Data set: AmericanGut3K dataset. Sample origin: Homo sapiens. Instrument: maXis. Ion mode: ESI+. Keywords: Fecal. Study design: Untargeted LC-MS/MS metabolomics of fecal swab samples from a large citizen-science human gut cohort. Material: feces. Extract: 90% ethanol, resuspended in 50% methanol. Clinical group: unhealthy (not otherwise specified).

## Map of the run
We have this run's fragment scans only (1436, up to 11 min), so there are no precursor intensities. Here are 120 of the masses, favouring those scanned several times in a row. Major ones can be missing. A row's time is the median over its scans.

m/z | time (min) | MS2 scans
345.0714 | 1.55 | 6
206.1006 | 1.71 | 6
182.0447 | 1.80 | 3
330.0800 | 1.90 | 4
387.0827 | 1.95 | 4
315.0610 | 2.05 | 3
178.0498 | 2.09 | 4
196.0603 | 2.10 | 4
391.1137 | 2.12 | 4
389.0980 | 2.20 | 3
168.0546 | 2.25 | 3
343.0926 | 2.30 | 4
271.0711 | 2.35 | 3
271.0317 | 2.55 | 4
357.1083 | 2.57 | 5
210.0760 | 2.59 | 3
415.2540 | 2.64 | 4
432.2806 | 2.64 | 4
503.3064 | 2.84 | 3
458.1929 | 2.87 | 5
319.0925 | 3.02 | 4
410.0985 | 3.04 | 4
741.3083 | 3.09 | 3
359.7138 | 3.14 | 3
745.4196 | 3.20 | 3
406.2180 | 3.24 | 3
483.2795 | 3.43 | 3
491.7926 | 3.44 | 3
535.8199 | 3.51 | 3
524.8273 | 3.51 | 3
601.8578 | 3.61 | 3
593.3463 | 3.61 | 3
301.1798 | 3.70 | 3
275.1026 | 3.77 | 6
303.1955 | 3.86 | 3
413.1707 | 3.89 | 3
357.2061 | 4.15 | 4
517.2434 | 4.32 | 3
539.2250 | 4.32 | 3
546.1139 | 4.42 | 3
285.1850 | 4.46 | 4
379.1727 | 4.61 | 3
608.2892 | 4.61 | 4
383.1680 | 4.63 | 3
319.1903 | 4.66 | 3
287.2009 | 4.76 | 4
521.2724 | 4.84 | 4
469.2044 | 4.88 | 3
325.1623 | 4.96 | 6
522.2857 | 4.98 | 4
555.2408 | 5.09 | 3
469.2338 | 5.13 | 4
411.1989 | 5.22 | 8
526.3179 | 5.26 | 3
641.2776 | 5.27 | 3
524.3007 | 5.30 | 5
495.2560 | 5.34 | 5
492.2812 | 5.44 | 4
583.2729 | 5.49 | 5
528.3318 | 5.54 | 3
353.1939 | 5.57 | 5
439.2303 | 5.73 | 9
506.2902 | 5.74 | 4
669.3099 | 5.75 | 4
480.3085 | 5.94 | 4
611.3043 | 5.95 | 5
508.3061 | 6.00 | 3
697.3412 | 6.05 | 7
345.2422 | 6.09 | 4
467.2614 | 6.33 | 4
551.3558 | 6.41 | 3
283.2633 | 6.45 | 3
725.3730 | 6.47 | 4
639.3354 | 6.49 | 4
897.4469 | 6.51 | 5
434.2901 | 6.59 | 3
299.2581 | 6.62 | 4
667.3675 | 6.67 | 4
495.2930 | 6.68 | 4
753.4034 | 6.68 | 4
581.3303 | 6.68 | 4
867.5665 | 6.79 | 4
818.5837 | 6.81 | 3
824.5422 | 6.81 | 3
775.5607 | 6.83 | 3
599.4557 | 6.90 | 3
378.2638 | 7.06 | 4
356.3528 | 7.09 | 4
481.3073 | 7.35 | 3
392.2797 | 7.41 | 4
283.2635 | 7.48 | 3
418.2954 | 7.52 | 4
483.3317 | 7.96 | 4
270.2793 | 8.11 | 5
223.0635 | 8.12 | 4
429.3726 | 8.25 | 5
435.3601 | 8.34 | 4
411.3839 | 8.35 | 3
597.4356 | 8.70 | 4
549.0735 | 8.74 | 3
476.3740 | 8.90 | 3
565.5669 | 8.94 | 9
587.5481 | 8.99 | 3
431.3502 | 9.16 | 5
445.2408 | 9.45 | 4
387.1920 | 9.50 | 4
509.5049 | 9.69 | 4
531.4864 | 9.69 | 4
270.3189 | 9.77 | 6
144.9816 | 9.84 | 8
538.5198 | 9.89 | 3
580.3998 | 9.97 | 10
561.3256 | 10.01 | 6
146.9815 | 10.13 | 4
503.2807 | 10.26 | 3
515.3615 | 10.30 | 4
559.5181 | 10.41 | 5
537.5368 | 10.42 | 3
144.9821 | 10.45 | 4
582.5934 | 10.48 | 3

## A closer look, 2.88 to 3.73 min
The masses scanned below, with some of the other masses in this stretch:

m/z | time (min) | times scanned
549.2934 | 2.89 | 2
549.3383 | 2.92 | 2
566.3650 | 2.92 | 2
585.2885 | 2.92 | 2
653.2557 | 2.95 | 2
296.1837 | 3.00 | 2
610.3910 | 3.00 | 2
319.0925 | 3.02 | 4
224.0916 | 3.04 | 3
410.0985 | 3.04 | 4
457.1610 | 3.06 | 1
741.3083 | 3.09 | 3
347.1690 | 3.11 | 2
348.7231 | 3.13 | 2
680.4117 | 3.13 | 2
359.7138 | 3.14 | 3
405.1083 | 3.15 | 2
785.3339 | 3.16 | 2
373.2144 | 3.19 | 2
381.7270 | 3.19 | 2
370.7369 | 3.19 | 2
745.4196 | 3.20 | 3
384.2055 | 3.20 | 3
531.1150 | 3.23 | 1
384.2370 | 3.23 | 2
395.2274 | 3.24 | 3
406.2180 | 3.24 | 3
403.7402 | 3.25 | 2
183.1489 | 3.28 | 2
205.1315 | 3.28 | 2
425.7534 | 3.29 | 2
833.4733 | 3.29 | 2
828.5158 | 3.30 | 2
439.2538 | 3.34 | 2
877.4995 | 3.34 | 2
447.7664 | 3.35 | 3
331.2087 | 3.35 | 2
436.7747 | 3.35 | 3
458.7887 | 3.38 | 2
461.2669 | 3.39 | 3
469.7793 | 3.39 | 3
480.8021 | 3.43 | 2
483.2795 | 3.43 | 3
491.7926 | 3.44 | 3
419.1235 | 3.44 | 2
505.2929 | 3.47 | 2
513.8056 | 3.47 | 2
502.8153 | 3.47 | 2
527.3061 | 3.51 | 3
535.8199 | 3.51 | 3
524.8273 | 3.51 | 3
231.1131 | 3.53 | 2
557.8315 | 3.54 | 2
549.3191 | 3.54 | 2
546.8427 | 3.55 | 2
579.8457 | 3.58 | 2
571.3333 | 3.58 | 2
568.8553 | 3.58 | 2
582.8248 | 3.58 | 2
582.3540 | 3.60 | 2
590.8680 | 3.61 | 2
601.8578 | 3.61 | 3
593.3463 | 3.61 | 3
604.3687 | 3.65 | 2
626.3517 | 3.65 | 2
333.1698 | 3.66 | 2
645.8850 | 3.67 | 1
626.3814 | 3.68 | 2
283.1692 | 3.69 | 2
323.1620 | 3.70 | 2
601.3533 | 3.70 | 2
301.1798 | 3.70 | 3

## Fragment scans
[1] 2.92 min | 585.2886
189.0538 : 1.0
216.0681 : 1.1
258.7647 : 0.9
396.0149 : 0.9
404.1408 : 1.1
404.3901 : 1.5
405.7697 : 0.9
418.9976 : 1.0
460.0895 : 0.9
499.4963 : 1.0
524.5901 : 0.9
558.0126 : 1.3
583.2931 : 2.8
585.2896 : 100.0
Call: Best ion formula, uncertain: C24H50KO13+. A better scan would help confirm this.

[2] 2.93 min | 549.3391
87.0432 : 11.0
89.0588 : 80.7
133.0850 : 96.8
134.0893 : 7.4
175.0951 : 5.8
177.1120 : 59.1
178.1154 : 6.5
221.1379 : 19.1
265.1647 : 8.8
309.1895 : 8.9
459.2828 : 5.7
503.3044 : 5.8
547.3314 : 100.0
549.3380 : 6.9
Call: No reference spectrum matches. No formula scored well. Small ions: 89.0588 C4H9O2+, 87.0432 C4H7O2+. Commonly read as 89.0588 (polyethylene glycol unit), though other structures fit.

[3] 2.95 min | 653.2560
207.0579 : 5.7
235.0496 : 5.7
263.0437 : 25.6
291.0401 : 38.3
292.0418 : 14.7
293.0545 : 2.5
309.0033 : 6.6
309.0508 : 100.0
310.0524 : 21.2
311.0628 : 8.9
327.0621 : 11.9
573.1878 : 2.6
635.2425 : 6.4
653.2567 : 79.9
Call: Best ion formula, uncertain: C33H42NaO12+. (p = 0.58).
Fragment ions:
  327.0621 = C19H12NaO4+
  635.2425 = C33H40NaO11+ loss of H2O
  653.2567 = C33H42NaO12+ precursor

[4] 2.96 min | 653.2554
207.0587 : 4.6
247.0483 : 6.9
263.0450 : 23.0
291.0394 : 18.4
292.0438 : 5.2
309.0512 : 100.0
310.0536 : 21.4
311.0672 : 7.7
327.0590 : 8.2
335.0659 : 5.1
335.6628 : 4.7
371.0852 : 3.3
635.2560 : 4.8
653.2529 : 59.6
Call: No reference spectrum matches. Formula candidates: C30H41N2O14+ 0.22.

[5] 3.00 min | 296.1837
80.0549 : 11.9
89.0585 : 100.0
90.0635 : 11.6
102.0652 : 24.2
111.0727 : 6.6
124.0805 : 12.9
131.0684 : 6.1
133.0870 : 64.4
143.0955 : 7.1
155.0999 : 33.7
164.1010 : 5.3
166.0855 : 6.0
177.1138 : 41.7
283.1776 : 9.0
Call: Best ion formula, uncertain: C16H26NO4+. A better scan would help confirm this.

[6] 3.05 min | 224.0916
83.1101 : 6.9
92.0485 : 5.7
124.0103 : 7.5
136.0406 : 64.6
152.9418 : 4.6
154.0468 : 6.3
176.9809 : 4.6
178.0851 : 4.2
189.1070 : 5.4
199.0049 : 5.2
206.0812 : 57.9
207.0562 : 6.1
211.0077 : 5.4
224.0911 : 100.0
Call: C11H14NO4+; most likely C11H13NO4 as [M+H]+. No structure assigned.

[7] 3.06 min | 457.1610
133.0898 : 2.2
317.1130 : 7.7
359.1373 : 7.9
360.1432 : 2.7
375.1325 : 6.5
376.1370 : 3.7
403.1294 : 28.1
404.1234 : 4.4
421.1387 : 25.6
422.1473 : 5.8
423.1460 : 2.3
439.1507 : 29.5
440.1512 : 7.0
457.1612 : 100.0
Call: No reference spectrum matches. No formula scored well. Precursor loses H2O to 439.1507, 2 H2O to 421.1387, 3 H2O to 403.1294.

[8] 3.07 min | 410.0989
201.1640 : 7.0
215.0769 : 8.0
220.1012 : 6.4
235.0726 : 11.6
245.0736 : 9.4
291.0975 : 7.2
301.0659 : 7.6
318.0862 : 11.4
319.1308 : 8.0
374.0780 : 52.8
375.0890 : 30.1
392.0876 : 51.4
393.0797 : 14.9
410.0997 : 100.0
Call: Ion formula C20H16N3O7+; adduct and structure open. A better scan would help confirm this.

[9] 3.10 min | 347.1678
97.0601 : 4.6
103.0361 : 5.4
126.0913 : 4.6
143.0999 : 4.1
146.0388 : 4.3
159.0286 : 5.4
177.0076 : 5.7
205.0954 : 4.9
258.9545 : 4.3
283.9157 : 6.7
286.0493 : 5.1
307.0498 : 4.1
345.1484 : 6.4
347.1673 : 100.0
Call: Best ion formula, uncertain: C16H27O8+. A better scan would help confirm this.

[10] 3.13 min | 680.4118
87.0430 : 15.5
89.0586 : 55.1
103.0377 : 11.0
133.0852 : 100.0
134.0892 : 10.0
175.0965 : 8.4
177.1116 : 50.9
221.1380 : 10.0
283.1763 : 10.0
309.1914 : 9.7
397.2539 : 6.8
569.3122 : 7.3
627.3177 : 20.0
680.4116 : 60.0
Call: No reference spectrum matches. No formula scored well. Small ions: 89.0586 C4H9O2+, 87.0430 C4H7O2+. Commonly read as 89.0586 (polyethylene glycol unit), though other structures fit.

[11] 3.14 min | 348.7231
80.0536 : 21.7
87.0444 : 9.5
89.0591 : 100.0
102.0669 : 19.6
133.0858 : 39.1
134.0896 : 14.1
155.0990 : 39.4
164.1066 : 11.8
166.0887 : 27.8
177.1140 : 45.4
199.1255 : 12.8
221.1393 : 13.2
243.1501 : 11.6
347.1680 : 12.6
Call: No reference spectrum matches. No formula scored well. Small ions: 89.0591 C4H9O2+, 87.0444 C4H7O2+. Commonly read as 89.0591 (polyethylene glycol unit), though other structures fit.

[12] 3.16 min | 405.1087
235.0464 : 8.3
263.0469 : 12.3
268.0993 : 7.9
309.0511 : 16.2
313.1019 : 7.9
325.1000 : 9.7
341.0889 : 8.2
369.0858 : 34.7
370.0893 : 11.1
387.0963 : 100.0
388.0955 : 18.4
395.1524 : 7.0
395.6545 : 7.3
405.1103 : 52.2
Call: Best ion formula, uncertain: C22H17N2O6+. (p = 0.60).
Ranked candidates for C22H16N2O6 [M+H]+:
  O=C(O)c1ccc(N=Cc2ccc(C=Nc3ccc(C(=O)O)c(O)c3)cc2)cc1O 0.14
  O=C(O)c1cc(N=Cc2ccc(C=Nc3ccc(O)c(C(=O)O)c3)cc2)ccc1O 0.10
  not listed 0.76
Fragment ions:
  309.0511 = C16H9N2O5+ loss of C6H8O
  369.0858 = C22H13N2O4+ loss of 2 H2O
  387.0963 = C22H15N2O5+ loss of H2O
  405.1103 = C22H17N2O6+ precursor

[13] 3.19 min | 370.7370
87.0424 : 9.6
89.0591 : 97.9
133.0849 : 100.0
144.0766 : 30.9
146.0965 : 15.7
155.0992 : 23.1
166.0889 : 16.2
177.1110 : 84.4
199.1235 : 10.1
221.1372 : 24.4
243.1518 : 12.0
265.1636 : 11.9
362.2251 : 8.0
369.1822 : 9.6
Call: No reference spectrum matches. No formula scored well. Small ions: 146.0965 C10H12N+, 89.0591 C4H9O2+. Commonly read as 89.0591 (polyethylene glycol unit), though other structures fit.

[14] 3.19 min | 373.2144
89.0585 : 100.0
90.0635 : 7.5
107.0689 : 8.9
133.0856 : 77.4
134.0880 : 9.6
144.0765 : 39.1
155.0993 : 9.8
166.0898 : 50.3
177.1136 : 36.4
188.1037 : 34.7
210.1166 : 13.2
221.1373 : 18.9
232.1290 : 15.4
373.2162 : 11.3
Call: Reads as magnesium adduct ion (MgC11H33N4O8+). (p = 0.58)

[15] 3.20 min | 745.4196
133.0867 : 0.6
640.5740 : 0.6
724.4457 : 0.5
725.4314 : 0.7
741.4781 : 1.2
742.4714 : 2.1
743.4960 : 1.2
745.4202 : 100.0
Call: Best ion formula, uncertain: C32H66NaO17+. A better scan would help confirm this.

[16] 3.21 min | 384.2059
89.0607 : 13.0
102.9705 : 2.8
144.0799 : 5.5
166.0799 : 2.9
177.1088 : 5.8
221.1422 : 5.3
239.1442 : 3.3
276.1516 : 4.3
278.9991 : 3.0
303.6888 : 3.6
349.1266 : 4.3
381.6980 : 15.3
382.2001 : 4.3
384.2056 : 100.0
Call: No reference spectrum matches. No formula scored well. Small ions: 144.0799 C10H10N+.

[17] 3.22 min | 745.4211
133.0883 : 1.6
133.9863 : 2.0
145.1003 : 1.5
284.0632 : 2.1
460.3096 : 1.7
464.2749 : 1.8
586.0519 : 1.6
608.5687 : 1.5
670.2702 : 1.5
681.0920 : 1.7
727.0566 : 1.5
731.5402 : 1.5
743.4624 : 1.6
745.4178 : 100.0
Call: Best ion formula, uncertain: C32H66NaO17+. A better scan would help confirm this.

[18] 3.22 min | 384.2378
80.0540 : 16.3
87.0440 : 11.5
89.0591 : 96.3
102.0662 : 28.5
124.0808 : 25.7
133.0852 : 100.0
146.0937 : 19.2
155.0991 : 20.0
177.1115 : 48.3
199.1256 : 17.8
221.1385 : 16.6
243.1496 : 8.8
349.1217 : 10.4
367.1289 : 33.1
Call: Best ion formula, uncertain: C20H34NO6+. A better scan would help confirm this. (p = 0.88).
Fragment ions:
  87.0440 = C4H7O2+
  89.0591 = C4H9O2+
  133.0852 = C6H13O3+
  177.1115 = C8H17O4+
  221.1385 = C10H21O5+

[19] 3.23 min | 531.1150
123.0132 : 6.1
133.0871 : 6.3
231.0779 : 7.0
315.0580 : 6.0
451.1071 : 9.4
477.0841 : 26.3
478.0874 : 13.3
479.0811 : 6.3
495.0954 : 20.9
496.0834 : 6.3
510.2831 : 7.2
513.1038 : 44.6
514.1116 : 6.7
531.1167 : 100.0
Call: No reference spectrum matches. No formula scored well. Precursor loses H2O to 513.1038, 2 H2O to 495.0954, 3 H2O to 477.0841.

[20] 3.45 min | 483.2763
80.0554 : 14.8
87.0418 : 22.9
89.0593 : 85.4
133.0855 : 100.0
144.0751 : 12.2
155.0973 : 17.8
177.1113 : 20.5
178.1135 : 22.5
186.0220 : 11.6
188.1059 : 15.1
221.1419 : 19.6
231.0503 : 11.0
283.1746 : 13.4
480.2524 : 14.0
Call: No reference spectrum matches. No formula scored well. Small ions: 89.0593 C4H9O2+. Commonly read as 89.0593 (polyethylene glycol unit), though other structures fit.

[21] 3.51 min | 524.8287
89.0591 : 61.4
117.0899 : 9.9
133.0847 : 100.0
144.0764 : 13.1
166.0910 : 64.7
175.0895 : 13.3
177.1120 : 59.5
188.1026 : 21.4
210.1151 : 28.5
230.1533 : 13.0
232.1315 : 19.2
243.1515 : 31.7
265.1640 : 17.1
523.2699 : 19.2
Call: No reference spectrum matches. No formula scored well. Small ions: 89.0591 C4H9O2+. Commonly read as 89.0591 (polyethylene glycol unit), though other structures fit.

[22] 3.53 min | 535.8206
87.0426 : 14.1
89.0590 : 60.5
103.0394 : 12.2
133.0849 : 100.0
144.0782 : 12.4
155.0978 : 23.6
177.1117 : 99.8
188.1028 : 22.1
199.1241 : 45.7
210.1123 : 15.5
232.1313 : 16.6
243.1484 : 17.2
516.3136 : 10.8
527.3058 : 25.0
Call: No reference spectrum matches. No formula scored well. Small ions: 103.0394 C4H7O3+, 89.0590 C4H9O2+. Commonly read as 89.0590 (polyethylene glycol unit), though other structures fit.

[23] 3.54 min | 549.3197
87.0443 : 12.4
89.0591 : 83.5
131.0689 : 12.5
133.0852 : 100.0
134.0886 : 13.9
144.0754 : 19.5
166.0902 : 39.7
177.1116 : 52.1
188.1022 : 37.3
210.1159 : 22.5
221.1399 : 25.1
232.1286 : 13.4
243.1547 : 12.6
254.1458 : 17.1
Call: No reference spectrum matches. No formula scored well. Small ions: 144.0754 C5H10N3O2+, 89.0591 C4H9O2+, 87.0443 C4H7O2+. Commonly read as 89.0591 (polyethylene glycol unit), though other structures fit.

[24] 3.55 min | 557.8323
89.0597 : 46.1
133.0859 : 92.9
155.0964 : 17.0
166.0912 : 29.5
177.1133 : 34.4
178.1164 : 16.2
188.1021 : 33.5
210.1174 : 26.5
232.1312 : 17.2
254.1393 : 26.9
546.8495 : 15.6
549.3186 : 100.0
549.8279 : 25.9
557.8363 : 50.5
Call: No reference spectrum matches. No formula scored well. Small ions: 133.0859 C6H13O3+, 89.0597 C4H9O2+. Commonly read as 133.0859 (polyethylene glycol unit), 89.0597 (polyethylene glycol unit), though other structures fit.

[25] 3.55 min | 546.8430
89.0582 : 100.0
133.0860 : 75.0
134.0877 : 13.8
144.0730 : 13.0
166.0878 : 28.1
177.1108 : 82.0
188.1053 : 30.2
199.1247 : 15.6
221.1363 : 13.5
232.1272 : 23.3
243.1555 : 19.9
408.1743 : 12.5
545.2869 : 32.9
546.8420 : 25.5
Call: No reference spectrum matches. No formula scored well. Small ions: 133.0860 C6H13O3+. Commonly read as 133.0860 (polyethylene glycol unit), though other structures fit.

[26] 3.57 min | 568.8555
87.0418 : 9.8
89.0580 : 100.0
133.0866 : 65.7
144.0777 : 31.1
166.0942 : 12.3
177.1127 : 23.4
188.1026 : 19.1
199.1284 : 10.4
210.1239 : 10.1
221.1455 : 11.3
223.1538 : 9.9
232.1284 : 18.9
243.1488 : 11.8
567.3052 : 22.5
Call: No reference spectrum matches. No formula scored well. Small ions: 133.0866 C6H13O3+. Commonly read as 133.0866 (polyethylene glycol unit), though other structures fit.

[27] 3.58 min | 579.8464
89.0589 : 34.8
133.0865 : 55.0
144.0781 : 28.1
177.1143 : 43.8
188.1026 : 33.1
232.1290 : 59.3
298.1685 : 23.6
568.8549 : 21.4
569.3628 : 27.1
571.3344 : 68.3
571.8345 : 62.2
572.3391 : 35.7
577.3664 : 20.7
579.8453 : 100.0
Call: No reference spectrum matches. No formula scored well. Small ions: 133.0865 C6H13O3+, 89.0589 C4H9O2+. Commonly read as 133.0865 (polyethylene glycol unit), 89.0589 (polyethylene glycol unit), though other structures fit.

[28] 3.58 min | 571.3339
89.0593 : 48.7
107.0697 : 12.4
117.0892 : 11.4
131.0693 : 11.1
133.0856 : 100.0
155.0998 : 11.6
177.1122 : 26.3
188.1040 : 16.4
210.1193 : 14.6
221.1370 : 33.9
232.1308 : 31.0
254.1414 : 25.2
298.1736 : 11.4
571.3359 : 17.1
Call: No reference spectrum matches. No formula scored well. Small ions: 107.0697 C4H11O3+, 89.0593 C4H9O2+. Commonly read as 89.0593 (polyethylene glycol unit), though other structures fit.

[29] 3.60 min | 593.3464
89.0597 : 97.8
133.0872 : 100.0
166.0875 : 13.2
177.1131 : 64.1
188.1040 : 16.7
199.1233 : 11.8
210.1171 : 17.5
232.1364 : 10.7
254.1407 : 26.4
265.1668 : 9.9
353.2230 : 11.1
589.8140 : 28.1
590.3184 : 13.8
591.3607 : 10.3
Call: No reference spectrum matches. No formula scored well. Small ions: 89.0597 C4H9O2+. Commonly read as 89.0597 (polyethylene glycol unit), though other structures fit.

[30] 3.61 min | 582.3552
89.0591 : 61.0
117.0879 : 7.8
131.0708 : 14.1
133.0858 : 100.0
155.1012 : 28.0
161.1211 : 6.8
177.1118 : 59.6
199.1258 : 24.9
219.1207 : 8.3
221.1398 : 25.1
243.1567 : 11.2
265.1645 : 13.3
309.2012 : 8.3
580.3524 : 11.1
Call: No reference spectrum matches. No formula scored well. Small ions: 131.0708 C6H11O3+, 89.0591 C4H9O2+. Commonly read as 89.0591 (polyethylene glycol unit), though other structures fit.

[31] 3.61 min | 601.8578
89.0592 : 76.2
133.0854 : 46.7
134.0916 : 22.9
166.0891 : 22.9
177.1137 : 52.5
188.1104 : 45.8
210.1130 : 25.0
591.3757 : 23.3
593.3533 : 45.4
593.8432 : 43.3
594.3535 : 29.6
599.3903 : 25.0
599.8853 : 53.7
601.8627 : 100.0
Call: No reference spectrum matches. No formula scored well. Small ions: 89.0592 C4H9O2+. Commonly read as 89.0592 (polyethylene glycol unit), though other structures fit.

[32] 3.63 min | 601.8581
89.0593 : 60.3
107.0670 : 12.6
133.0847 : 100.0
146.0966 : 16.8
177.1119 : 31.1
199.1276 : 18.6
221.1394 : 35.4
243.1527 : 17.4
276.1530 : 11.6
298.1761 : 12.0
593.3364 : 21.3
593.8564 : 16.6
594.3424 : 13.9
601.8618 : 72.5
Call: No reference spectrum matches. No formula scored well. Small ions: 146.0966 C10H12N+, 89.0593 C4H9O2+. Commonly read as 89.0593 (polyethylene glycol unit), though other structures fit.

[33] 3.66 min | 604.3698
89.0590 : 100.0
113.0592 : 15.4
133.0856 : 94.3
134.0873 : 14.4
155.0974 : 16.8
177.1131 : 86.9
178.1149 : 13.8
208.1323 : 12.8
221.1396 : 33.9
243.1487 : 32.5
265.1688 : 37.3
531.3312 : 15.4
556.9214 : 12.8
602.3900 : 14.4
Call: Best ion formula, uncertain: C30H54NO11+.

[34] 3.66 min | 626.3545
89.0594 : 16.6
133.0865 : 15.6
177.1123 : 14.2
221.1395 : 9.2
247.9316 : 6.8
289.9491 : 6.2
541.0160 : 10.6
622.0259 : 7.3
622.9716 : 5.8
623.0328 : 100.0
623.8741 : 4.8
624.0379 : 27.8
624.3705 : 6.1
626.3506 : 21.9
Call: Best ion formula, uncertain: C30H53NNaO11+. Another ion of the same compound would help confirm this. Much of the strong signal is not assigned to this ion.

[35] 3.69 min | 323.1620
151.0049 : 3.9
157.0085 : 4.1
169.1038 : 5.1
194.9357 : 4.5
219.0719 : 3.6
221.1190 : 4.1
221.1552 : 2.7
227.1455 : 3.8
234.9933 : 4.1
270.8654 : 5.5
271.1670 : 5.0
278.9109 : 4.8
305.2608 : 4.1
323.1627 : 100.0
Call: Ion formula C19H24NaO3+; adduct and structure open. Another ion of the same compound would help confirm this.

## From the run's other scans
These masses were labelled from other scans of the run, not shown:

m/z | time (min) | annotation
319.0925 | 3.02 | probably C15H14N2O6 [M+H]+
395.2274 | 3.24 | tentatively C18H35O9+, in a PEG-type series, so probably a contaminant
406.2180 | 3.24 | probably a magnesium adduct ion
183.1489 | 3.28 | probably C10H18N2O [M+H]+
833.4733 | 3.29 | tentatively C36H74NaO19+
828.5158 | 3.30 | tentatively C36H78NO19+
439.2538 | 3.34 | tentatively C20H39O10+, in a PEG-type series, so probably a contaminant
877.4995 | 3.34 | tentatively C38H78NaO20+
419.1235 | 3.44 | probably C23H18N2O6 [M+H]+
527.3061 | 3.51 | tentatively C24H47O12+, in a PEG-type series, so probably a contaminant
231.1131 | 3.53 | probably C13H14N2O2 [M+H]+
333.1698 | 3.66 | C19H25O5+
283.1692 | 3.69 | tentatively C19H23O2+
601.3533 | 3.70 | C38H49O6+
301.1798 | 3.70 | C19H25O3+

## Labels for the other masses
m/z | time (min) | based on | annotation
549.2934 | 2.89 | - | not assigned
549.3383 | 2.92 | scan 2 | not assigned
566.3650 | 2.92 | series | likely an ethoxylated polymer, in a series 44.026 Da apart in neutral mass
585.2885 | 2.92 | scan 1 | tentatively C24H50KO13+
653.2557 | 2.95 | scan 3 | tentatively C33H42NaO12+
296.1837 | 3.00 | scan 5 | tentatively C16H26NO4+
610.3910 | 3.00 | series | likely an ethoxylated polymer, in a series 44.026 Da apart in neutral mass
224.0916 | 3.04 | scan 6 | probably C11H13NO4 [M+H]+
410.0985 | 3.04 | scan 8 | probably C20H16N3O7+
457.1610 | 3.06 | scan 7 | not assigned
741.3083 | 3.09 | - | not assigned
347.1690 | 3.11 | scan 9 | tentatively C16H27O8+
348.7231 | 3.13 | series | likely an ethoxylated polymer, in a series 44.026 Da apart in neutral mass
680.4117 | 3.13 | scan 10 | not assigned
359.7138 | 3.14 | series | likely an ethoxylated polymer, in a series 44.026 Da apart in neutral mass
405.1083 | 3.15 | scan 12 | tentatively C22H17N2O6+
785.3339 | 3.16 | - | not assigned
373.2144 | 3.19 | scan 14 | probably a magnesium adduct ion
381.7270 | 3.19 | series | likely an ethoxylated polymer, in a series 44.026 Da apart in neutral mass
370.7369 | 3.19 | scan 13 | not assigned
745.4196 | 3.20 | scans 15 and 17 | tentatively C32H66NaO17+
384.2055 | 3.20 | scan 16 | not assigned
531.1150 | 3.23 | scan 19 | not assigned
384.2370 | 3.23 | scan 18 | tentatively C20H34NO6+
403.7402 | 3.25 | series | likely an ethoxylated polymer, in a series 44.026 Da apart in neutral mass
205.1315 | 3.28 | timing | probably [M+Na]+ of the molecule that gives 183.1489 (C10H18N2O)
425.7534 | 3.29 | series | likely an ethoxylated polymer, in a series 44.026 Da apart in neutral mass
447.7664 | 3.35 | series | likely an ethoxylated polymer, in a series 44.026 Da apart in neutral mass
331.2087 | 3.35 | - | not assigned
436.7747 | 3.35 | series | likely an ethoxylated polymer, in a series 44.026 Da apart in neutral mass
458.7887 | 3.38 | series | likely an ethoxylated polymer, in a series 44.026 Da apart in neutral mass
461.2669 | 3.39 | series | likely an ethoxylated polymer, in a series 44.026 Da apart in neutral mass
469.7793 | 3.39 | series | likely an ethoxylated polymer, in a series 44.026 Da apart in neutral mass
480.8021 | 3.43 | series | likely an ethoxylated polymer, in a series 44.026 Da apart in neutral mass
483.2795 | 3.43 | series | likely an ethoxylated polymer, in a series 44.026 Da apart in neutral mass
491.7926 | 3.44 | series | likely an ethoxylated polymer, in a series 44.026 Da apart in neutral mass
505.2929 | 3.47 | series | likely an ethoxylated polymer, in a series 44.026 Da apart in neutral mass
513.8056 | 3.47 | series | likely an ethoxylated polymer, in a series 44.026 Da apart in neutral mass
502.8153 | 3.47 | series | likely an ethoxylated polymer, in a series 44.026 Da apart in neutral mass
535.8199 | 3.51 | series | likely an ethoxylated polymer, in a series 44.026 Da apart in neutral mass
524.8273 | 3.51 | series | likely an ethoxylated polymer, in a series 44.026 Da apart in neutral mass
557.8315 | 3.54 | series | likely an ethoxylated polymer, in a series 44.026 Da apart in neutral mass
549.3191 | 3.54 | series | likely an ethoxylated polymer, in a series 44.026 Da apart in neutral mass
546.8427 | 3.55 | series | likely an ethoxylated polymer, in a series 44.026 Da apart in neutral mass
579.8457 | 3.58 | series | likely an ethoxylated polymer, in a series 44.026 Da apart in neutral mass
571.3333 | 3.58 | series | likely an ethoxylated polymer, in a series 44.026 Da apart in neutral mass
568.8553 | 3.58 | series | likely an ethoxylated polymer, in a series 44.026 Da apart in neutral mass
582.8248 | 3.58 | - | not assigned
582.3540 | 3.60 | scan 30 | not assigned
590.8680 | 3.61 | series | likely an ethoxylated polymer, in a series 44.026 Da apart in neutral mass
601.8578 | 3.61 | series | likely an ethoxylated polymer, in a series 44.026 Da apart in neutral mass
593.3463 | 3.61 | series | likely an ethoxylated polymer, in a series 44.026 Da apart in neutral mass
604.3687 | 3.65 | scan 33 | tentatively C30H54NO11+
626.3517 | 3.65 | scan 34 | tentatively C30H53NNaO11+ (the spectrum may be mixed)
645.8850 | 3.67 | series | likely an ethoxylated polymer, in a series 44.026 Da apart in neutral mass
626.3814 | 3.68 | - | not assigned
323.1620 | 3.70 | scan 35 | probably C19H24NaO3+

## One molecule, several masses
- At 3.28 min, 2 masses probably come from one molecule, C10H18N2O: 183.1489 [M+H]+ and 205.1315 [M+Na]+.